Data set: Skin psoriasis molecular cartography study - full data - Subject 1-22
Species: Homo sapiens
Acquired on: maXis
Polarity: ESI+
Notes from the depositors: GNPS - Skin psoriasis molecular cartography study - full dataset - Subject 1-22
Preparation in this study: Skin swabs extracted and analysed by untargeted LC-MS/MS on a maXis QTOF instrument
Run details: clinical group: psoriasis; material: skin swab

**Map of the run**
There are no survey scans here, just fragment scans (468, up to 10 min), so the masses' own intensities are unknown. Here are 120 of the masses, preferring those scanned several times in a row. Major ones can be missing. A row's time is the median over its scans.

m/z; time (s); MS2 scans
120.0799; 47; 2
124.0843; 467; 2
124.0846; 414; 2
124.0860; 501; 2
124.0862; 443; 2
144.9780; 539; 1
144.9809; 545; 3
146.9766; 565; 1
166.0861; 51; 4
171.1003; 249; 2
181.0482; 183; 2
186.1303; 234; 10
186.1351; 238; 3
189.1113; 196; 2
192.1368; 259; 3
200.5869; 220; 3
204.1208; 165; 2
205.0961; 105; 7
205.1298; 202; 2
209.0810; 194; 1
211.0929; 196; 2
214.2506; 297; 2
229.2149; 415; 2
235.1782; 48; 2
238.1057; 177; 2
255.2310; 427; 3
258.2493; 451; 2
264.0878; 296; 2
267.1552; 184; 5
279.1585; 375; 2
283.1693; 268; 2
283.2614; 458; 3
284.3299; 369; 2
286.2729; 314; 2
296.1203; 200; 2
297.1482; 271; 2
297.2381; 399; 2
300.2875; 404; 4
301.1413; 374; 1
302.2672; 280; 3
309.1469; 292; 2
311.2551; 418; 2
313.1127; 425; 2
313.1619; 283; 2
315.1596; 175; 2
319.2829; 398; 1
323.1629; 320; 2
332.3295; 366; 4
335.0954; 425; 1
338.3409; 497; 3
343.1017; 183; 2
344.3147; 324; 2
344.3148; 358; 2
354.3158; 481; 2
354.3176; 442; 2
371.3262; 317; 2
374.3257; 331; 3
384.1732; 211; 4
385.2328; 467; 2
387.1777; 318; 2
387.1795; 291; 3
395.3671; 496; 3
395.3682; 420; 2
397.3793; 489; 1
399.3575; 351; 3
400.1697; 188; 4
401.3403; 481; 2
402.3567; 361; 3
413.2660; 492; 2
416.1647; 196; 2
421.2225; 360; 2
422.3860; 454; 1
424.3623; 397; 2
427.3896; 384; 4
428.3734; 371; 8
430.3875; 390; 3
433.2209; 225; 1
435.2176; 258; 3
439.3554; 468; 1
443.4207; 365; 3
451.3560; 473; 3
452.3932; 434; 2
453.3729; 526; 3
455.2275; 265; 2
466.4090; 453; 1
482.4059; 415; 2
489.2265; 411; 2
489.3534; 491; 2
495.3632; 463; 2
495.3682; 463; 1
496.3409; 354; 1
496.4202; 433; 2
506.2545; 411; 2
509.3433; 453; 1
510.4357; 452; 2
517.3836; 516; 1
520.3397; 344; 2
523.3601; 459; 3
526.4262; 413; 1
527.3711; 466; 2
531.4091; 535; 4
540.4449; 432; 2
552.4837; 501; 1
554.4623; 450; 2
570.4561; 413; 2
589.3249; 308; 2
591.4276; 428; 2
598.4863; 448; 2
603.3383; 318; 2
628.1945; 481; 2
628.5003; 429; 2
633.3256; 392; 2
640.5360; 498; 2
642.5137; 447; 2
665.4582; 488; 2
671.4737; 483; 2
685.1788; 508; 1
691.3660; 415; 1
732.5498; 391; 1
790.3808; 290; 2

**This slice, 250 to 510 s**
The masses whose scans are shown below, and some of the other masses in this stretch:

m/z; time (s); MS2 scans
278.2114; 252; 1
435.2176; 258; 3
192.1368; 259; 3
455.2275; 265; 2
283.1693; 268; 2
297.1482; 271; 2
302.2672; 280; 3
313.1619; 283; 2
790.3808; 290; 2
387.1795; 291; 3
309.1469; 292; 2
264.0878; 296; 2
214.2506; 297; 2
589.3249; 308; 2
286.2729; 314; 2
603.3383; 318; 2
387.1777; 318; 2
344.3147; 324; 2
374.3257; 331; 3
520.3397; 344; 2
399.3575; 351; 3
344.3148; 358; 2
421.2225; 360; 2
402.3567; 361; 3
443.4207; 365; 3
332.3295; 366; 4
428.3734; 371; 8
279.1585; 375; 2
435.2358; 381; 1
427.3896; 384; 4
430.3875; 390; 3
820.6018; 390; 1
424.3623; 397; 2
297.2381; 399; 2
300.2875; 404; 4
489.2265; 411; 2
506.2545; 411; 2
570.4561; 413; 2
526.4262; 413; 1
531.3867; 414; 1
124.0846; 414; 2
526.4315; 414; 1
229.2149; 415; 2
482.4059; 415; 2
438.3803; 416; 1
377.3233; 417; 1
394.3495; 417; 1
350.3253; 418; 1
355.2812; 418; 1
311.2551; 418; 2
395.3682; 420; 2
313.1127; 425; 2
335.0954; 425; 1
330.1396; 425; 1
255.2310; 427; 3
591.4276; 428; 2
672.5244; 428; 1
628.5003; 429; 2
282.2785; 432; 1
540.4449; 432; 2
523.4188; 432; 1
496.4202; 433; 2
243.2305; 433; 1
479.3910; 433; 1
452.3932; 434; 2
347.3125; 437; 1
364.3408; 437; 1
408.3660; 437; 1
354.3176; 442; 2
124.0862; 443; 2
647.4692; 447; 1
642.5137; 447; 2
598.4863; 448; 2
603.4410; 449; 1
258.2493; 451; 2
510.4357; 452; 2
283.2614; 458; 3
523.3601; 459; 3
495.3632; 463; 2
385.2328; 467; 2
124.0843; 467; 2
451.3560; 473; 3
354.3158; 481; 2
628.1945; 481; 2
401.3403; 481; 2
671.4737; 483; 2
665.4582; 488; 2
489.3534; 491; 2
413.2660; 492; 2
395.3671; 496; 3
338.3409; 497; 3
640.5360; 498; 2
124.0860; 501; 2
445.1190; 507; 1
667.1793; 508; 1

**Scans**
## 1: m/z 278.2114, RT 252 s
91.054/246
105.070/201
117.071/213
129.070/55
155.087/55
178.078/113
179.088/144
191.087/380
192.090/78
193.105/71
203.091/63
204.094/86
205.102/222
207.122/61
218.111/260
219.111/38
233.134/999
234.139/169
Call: Ion formula probably C17H28NO2+. This spectrum alone may not be enough to confirm it.

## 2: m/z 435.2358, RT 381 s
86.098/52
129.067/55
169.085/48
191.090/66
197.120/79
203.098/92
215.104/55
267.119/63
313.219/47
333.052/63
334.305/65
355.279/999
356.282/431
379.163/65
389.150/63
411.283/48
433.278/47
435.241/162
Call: Tentatively 2-[2-(2-tridecoxyethoxy)ethoxy]ethyl hydrogen sulfate, CCCCCCCCCCCCCOCCOCCOCCOS(=O)(=O)O or a related isomer (C19H40O7S, [M+Na]+). A better scan would help confirm this. Confidence 0.64.
Peak formulas, by exact mass: 435.241 = C19H40NaO7S+ precursor | 355.279 = C19H40NaO4+ | 191.090 = C12H15S+

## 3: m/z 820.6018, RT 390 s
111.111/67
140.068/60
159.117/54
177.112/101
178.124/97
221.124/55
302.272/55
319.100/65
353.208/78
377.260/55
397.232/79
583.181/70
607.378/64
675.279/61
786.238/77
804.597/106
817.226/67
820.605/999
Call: Low-mass fragments fit 159.117 C12H15+. Formula: undetermined. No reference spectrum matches.

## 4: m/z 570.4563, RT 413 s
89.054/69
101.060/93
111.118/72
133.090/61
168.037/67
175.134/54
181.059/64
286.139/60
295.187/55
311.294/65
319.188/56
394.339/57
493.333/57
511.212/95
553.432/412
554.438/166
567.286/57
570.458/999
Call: Composition C29H64NO9+; not identified further. A better scan would help confirm this.

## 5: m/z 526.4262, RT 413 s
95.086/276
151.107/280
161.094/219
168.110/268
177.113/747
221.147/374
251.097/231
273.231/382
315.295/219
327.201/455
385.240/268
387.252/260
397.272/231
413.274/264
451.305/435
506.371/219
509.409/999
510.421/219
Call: Ion formula probably C27H60NO8+. A better scan would help confirm this.

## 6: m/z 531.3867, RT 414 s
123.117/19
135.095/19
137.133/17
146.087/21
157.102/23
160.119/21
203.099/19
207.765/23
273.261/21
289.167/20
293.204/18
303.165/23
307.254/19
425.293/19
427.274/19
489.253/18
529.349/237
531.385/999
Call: Ion formula probably C27H56NaO8+. Another ion of the same compound would help confirm this.

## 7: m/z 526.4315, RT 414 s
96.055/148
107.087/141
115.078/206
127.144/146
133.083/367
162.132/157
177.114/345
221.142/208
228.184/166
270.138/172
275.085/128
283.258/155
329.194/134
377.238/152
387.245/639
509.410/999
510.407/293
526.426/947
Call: Low-mass fragments fit 107.087 C8H11+. Formula: undetermined. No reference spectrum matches.

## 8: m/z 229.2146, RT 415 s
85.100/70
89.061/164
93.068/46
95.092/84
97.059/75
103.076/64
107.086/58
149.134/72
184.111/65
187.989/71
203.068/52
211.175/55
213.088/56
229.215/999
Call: Composition C14H29O2+; not identified further. A better scan would help confirm this.

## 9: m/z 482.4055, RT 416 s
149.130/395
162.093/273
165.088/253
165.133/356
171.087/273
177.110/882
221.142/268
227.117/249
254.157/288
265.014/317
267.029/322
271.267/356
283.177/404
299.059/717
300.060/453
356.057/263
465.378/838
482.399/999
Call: Losses from the precursor: NH3 to 465.378. Low-mass fragments fit 171.087 C6H11N4O2+. Formula: undetermined. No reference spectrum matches.

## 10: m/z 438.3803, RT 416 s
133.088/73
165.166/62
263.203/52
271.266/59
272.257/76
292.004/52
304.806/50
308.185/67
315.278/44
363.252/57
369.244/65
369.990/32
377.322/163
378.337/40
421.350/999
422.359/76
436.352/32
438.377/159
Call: Ion C23H52NO6+, likely [M+NH4]+ of C23H48O6; structure open. A better scan would help confirm this. Confidence 0.72.
Peak formulas, by exact mass: 438.377 = C23H52NO6+ precursor | 421.350 = C23H49O6+
Possible structures for C23H48O6 [M+NH4]+ (probability): 10% 2-[2-[2-[2-(2-tridecoxyethoxy)ethoxy]ethoxy]ethoxy]ethanol, CCCCCCCCCCCCCOCCOCCOCCOCCOCCO | 3% CC(C)CCCCCCCCCCOCCOCCOCCOCCOCCO | 87% none of these

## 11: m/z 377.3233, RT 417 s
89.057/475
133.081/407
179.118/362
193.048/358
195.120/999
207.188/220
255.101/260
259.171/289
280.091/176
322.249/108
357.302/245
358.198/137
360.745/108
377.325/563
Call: Ion formula probably C21H45O5+. A better scan would help confirm this. Some main peaks are unassigned, so the spectrum may be mixed.

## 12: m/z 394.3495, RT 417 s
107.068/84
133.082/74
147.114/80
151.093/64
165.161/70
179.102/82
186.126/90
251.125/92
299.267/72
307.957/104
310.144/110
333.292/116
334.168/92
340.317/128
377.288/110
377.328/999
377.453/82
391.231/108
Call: Ion formula probably C21H48NO5+. Confidence 0.80. Likely class: Organooxygen compounds. A better scan would help confirm this.
Peak formulas, by exact mass: 377.328 = C21H45O5+

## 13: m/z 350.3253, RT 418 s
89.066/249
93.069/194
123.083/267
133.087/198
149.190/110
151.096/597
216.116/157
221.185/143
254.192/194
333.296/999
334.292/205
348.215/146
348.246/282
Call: Ion formula probably C19H44NO4+.

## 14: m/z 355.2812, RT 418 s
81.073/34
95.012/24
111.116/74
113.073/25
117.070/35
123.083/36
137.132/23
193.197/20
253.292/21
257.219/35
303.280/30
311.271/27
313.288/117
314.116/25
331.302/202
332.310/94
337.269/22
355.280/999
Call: Losses from the precursor: H2O to 337.269. Low-mass fragments fit 117.070 C9H9+, 111.116 C8H15+, 95.012 C5H3O2+. Formula: undetermined. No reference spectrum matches.

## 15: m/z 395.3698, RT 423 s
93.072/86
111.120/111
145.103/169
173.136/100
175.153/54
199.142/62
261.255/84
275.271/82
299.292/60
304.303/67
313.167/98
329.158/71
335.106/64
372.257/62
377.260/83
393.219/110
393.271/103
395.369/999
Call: Ion formula probably C29H47+. A better scan would help confirm this.

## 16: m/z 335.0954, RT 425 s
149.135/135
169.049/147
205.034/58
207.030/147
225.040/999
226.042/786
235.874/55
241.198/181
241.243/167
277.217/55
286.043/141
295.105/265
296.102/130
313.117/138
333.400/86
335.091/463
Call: Likely siloxane background ion. A better scan would help confirm this. Confidence 0.93.

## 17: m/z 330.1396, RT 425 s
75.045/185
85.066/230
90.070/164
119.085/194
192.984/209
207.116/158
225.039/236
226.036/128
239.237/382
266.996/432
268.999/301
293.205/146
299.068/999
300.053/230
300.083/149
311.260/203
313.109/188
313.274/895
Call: Low-mass fragments fit 119.085 C9H11+, 75.045 C3H7O2+. Formula: undetermined. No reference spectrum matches.

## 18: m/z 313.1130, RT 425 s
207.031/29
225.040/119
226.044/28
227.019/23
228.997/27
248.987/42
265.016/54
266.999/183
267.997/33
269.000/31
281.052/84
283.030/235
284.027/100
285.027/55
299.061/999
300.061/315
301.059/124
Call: Likely siloxane background ion. Confidence 0.95.

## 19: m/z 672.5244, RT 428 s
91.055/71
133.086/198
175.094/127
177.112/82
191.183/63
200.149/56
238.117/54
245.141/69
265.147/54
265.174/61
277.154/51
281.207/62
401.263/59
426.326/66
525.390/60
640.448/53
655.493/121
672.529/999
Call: Ion formula probably C34H74NO11+. A better scan would help confirm this.

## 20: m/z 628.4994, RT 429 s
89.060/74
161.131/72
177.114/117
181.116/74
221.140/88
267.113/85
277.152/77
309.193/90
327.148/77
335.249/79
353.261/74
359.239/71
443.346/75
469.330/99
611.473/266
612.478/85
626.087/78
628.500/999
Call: Composition C32H70NO10+; not identified further. A better scan would help confirm this.

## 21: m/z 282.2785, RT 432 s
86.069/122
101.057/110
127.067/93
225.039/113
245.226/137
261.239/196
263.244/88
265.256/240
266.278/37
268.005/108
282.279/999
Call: Ion formula probably C18H36NO+. Some main peaks are unassigned, so the spectrum may be mixed.

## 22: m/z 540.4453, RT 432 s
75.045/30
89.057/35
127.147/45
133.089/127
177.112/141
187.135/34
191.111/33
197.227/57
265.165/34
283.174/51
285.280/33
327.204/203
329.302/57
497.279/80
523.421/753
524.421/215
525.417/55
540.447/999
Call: Tentatively CCCCCCCCCCCCCCOCCOCCOCCOCCOCCOCCOCCO or a related isomer (C28H58O8, [M+NH4]+). Confidence 0.60.
Peak formulas, by exact mass: 540.447 = C28H62NO8+ precursor | 523.421 = C28H59O8+ | 285.280 = C18H37O2+ | 283.174 = C12H27O7+ | 265.165 = C12H25O6+ | 197.227 = C14H29+ | 127.147 = C9H19+

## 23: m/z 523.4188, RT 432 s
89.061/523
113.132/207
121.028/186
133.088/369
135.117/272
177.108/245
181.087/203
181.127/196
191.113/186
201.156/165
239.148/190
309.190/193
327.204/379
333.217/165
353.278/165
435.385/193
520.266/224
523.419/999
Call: Appears at about the same time as scan 22, and together they fit one molecule, C28H58O8, as [M+NH4]+ there and [M+H]+ here. So this ion is probably C28H59O8+.

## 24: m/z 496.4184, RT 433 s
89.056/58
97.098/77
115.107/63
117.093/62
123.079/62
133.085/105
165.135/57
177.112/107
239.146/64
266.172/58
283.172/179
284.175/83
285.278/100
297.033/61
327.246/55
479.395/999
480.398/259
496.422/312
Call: Ion formula probably C26H58NO7+. Another ion of the same compound would help confirm this. Confidence 0.64.
Peak formulas, by exact mass: 496.422 = C26H58NO7+ precursor | 479.395 = C26H55O7+ | 123.079 = C8H11O+

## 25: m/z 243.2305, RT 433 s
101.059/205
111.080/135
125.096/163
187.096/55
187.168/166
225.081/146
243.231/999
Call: Ion formula probably C15H31O2+. A better scan would help confirm this. Confidence 0.86.
Peak formulas, by exact mass: 243.231 = C15H31O2+ precursor | 187.168 = C11H23O2+ | 125.096 = C8H13O+ | 111.080 = C7H11O+ | 101.059 = C5H9O2+
Possible structures for C15H30O2 [M+H]+ (probability): 28% Isoamyl decanoate, CCCCCCCCCC(=O)OCCC(C)C | 14% Pentyl decanoate, CCCCCCCCCC(=O)OCCCCC | 9% Methyl tetradecanoate, CCCCCCCCCCCCCC(=O)OC | 8% pentyl 8-methylnonanoate, CCCCCOC(=O)CCCCCCC(C)C | 3% 3-methylbutyl 7-methylnonanoate, CCC(C)CCCCCC(=O)OCCC(C)C | 38% none of these

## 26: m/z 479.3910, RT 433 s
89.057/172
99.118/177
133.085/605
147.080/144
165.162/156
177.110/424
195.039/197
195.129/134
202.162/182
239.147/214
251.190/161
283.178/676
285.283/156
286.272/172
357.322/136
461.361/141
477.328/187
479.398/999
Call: Composition C26H55O7+; not identified further. A better scan would help confirm this.

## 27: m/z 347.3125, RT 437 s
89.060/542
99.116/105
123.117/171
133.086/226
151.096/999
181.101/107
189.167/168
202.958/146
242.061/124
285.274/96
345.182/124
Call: Tentatively 2-[2-(2-tetradecoxyethoxy)ethoxy]ethanol, CCCCCCCCCCCCCCOCCOCCOCCO or a related isomer (C20H42O4, [M+H]+). Confidence 0.69. Likely class: Organooxygen compounds.
Peak formulas, by exact mass: 151.096 = C6H15O4+ | 123.117 = C9H15+ | 99.116 = C7H15+

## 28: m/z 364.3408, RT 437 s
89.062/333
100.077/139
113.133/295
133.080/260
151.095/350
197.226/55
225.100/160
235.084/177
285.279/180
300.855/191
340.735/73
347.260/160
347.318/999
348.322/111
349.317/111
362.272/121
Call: Appears at about the same time as scan 27, and the two masses fit one molecule, C20H42O4, as [M+H]+ there and [M+NH4]+ here. That would make the ion C20H46NO4+.

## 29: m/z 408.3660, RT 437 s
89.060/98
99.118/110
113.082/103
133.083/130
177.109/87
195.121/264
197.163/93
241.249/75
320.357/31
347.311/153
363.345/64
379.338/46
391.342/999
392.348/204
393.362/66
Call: Ion C22H50NO5+, likely [M+NH4]+ of C22H46O5; structure open. A better scan would help confirm this. Confidence 0.74.
Peak formulas, by exact mass: 391.342 = C22H47O5+ | 99.118 = C7H15+
Possible structures for C22H46O5 [M+NH4]+ (probability): 33% 2-[2-[2-(2-tetradecoxyethoxy)ethoxy]ethoxy]ethanol, CCCCCCCCCCCCCCOCCOCCOCCOCCO | 67% none of these

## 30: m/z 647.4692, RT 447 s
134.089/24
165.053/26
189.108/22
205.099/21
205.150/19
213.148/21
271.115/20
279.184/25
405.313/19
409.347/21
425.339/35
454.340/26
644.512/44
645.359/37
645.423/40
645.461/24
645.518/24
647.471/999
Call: Composition C33H68NaO10+; not identified further. Another ion of the same compound would help confirm this.

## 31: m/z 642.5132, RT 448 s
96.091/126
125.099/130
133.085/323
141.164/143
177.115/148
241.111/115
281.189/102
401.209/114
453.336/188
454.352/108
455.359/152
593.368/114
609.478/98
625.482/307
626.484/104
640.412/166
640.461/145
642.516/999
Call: Ion formula probably C33H72NO10+. A better scan would help confirm this.

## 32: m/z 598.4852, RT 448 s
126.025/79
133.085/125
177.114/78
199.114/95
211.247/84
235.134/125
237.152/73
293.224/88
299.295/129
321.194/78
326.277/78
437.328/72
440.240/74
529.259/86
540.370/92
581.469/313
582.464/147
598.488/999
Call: Ion formula probably C31H68NO9+. A better scan would help confirm this.

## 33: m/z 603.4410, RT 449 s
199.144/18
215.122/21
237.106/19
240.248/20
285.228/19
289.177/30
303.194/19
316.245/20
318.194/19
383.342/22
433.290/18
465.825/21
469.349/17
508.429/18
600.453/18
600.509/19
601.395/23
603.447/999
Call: Ion formula probably C31H64NaO9+. Another ion of the same compound would help confirm this.

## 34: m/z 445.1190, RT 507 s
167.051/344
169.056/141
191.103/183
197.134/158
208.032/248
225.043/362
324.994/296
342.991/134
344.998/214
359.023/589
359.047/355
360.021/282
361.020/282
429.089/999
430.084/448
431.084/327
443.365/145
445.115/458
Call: Likely siloxane background ion. A better scan would help confirm this. Confidence 0.93.

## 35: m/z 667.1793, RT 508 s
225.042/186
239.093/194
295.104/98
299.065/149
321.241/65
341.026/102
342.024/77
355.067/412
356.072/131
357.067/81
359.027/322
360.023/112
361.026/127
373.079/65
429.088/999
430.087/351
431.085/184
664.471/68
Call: Likely siloxane background ion. Confidence 0.95.

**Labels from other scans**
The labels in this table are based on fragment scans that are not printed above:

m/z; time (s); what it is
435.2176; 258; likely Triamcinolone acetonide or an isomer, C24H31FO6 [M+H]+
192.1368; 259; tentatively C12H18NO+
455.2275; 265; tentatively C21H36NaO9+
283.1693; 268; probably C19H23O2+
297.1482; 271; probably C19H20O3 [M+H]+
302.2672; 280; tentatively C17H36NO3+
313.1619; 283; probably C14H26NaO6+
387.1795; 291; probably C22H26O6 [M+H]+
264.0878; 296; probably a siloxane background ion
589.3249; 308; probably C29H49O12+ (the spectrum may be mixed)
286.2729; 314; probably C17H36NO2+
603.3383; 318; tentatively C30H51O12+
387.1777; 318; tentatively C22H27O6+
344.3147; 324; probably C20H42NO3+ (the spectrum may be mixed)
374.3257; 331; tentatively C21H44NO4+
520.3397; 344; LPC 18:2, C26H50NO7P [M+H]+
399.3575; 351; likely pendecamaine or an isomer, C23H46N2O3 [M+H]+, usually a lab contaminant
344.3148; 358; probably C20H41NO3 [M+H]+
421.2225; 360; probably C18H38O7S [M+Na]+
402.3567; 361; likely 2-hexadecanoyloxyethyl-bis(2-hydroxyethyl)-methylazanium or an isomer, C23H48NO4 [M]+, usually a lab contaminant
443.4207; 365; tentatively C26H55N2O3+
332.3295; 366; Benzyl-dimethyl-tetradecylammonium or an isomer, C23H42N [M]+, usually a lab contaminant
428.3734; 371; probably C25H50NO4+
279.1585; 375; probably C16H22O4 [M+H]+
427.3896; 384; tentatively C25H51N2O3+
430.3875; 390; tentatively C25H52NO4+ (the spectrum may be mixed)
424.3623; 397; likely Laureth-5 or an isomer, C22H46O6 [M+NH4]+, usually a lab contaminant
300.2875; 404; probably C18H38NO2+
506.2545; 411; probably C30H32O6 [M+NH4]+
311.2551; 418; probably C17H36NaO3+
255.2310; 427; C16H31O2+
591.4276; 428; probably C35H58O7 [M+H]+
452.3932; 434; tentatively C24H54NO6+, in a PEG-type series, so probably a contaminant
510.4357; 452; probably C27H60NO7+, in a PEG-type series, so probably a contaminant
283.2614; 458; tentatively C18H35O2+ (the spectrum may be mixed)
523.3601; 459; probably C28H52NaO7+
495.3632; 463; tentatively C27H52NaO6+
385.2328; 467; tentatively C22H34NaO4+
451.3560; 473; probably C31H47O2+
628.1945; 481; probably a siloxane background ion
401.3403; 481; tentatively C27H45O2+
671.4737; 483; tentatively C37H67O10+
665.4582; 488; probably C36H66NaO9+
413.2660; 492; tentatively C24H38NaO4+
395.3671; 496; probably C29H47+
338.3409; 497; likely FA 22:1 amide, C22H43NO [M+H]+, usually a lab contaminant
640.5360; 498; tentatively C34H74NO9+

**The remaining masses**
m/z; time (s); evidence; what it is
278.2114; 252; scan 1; tentatively C17H28NO2+
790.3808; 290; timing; probably [2M+NH4]+ of the molecule that gives 387.1795 (C22H26O6)
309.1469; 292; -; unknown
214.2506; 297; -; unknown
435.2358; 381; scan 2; tentatively 2-[2-(2-tridecoxyethoxy)ethoxy]ethyl hydrogen sulfate or an isomer, C19H40O7S [M+Na]+, usually a lab contaminant
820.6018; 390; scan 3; unknown
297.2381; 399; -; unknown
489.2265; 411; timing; probably [M+H]+ of the molecule that gives 506.2545 (C30H32O6)
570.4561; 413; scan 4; probably C29H64NO9+
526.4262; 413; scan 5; tentatively C27H60NO8+
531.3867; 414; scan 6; tentatively C27H56NaO8+
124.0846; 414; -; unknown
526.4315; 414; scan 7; unknown
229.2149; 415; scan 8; probably C14H29O2+
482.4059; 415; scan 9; unknown
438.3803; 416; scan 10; probably C23H48O6 [M+NH4]+
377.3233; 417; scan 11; tentatively C21H45O5+ (the spectrum may be mixed)
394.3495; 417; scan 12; tentatively C21H48NO5+
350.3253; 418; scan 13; tentatively C19H44NO4+
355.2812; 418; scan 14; unknown
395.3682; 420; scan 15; tentatively C29H47+
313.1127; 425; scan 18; probably a siloxane background ion
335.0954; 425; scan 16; probably a siloxane background ion
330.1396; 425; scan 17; unknown
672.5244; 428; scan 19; tentatively C34H74NO11+
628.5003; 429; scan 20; probably C32H70NO10+
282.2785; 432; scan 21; tentatively C18H36NO+ (the spectrum may be mixed)
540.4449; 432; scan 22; tentatively CCCCCCCCCCCCCCOCCOCCOCCOCCOCCOCCOCCO or an isomer, C28H58O8 [M+NH4]+, usually a lab contaminant
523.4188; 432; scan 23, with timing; probably [M+H]+ of the molecule that gives 540.4449 (tentatively CCCCCCCCCCCCCCOCCOCCOCCOCCOCCOCCOCCO or an isomer), usually a lab contaminant
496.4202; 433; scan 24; tentatively C26H58NO7+, in a PEG-type series, so probably a contaminant
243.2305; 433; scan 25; tentatively C15H31O2+
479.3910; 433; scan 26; probably C26H55O7+
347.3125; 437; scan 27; tentatively 2-[2-(2-tetradecoxyethoxy)ethoxy]ethanol or an isomer, C20H42O4 [M+H]+, usually a lab contaminant
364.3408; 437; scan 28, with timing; probably [M+NH4]+ of the molecule that gives 347.3125 (tentatively 2-[2-(2-tetradecoxyethoxy)ethoxy]ethanol or an isomer), usually a lab contaminant
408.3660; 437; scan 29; probably C22H46O5 [M+NH4]+, in a PEG-type series, so probably a contaminant
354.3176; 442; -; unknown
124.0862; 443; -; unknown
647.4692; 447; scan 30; probably C33H68NaO10+
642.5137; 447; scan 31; tentatively C33H72NO10+, in a PEG-type series, so probably a contaminant
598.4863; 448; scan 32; tentatively C31H68NO9+, in a PEG-type series, so probably a contaminant
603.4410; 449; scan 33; tentatively C31H64NaO9+
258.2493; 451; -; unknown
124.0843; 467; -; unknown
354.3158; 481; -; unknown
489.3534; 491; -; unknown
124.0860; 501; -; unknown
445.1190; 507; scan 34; probably a siloxane background ion
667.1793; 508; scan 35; probably a siloxane background ion

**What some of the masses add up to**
- At 291 s, 2 masses probably come from one molecule, C22H26O6: 387.1795 [M+H]+ and 790.3808 [2M+NH4]+.
- At 411 s, 2 masses probably come from one molecule, C30H32O6: 506.2545 [M+NH4]+ and 489.2265 [M+H]+.
- At 432 s, 2 masses probably come from one molecule, tentatively CCCCCCCCCCCCCCOCCOCCOCCOCCOCCOCCOCCO or an isomer (C28H58O8), usually a lab contaminant: 540.4449 [M+NH4]+ and 523.4188 [M+H]+.
- At 437 s, 2 masses probably come from one molecule, tentatively 2-[2-(2-tetradecoxyethoxy)ethoxy]ethanol or an isomer (C20H42O4), usually a lab contaminant: 347.3125 [M+H]+ and 364.3408 [M+NH4]+.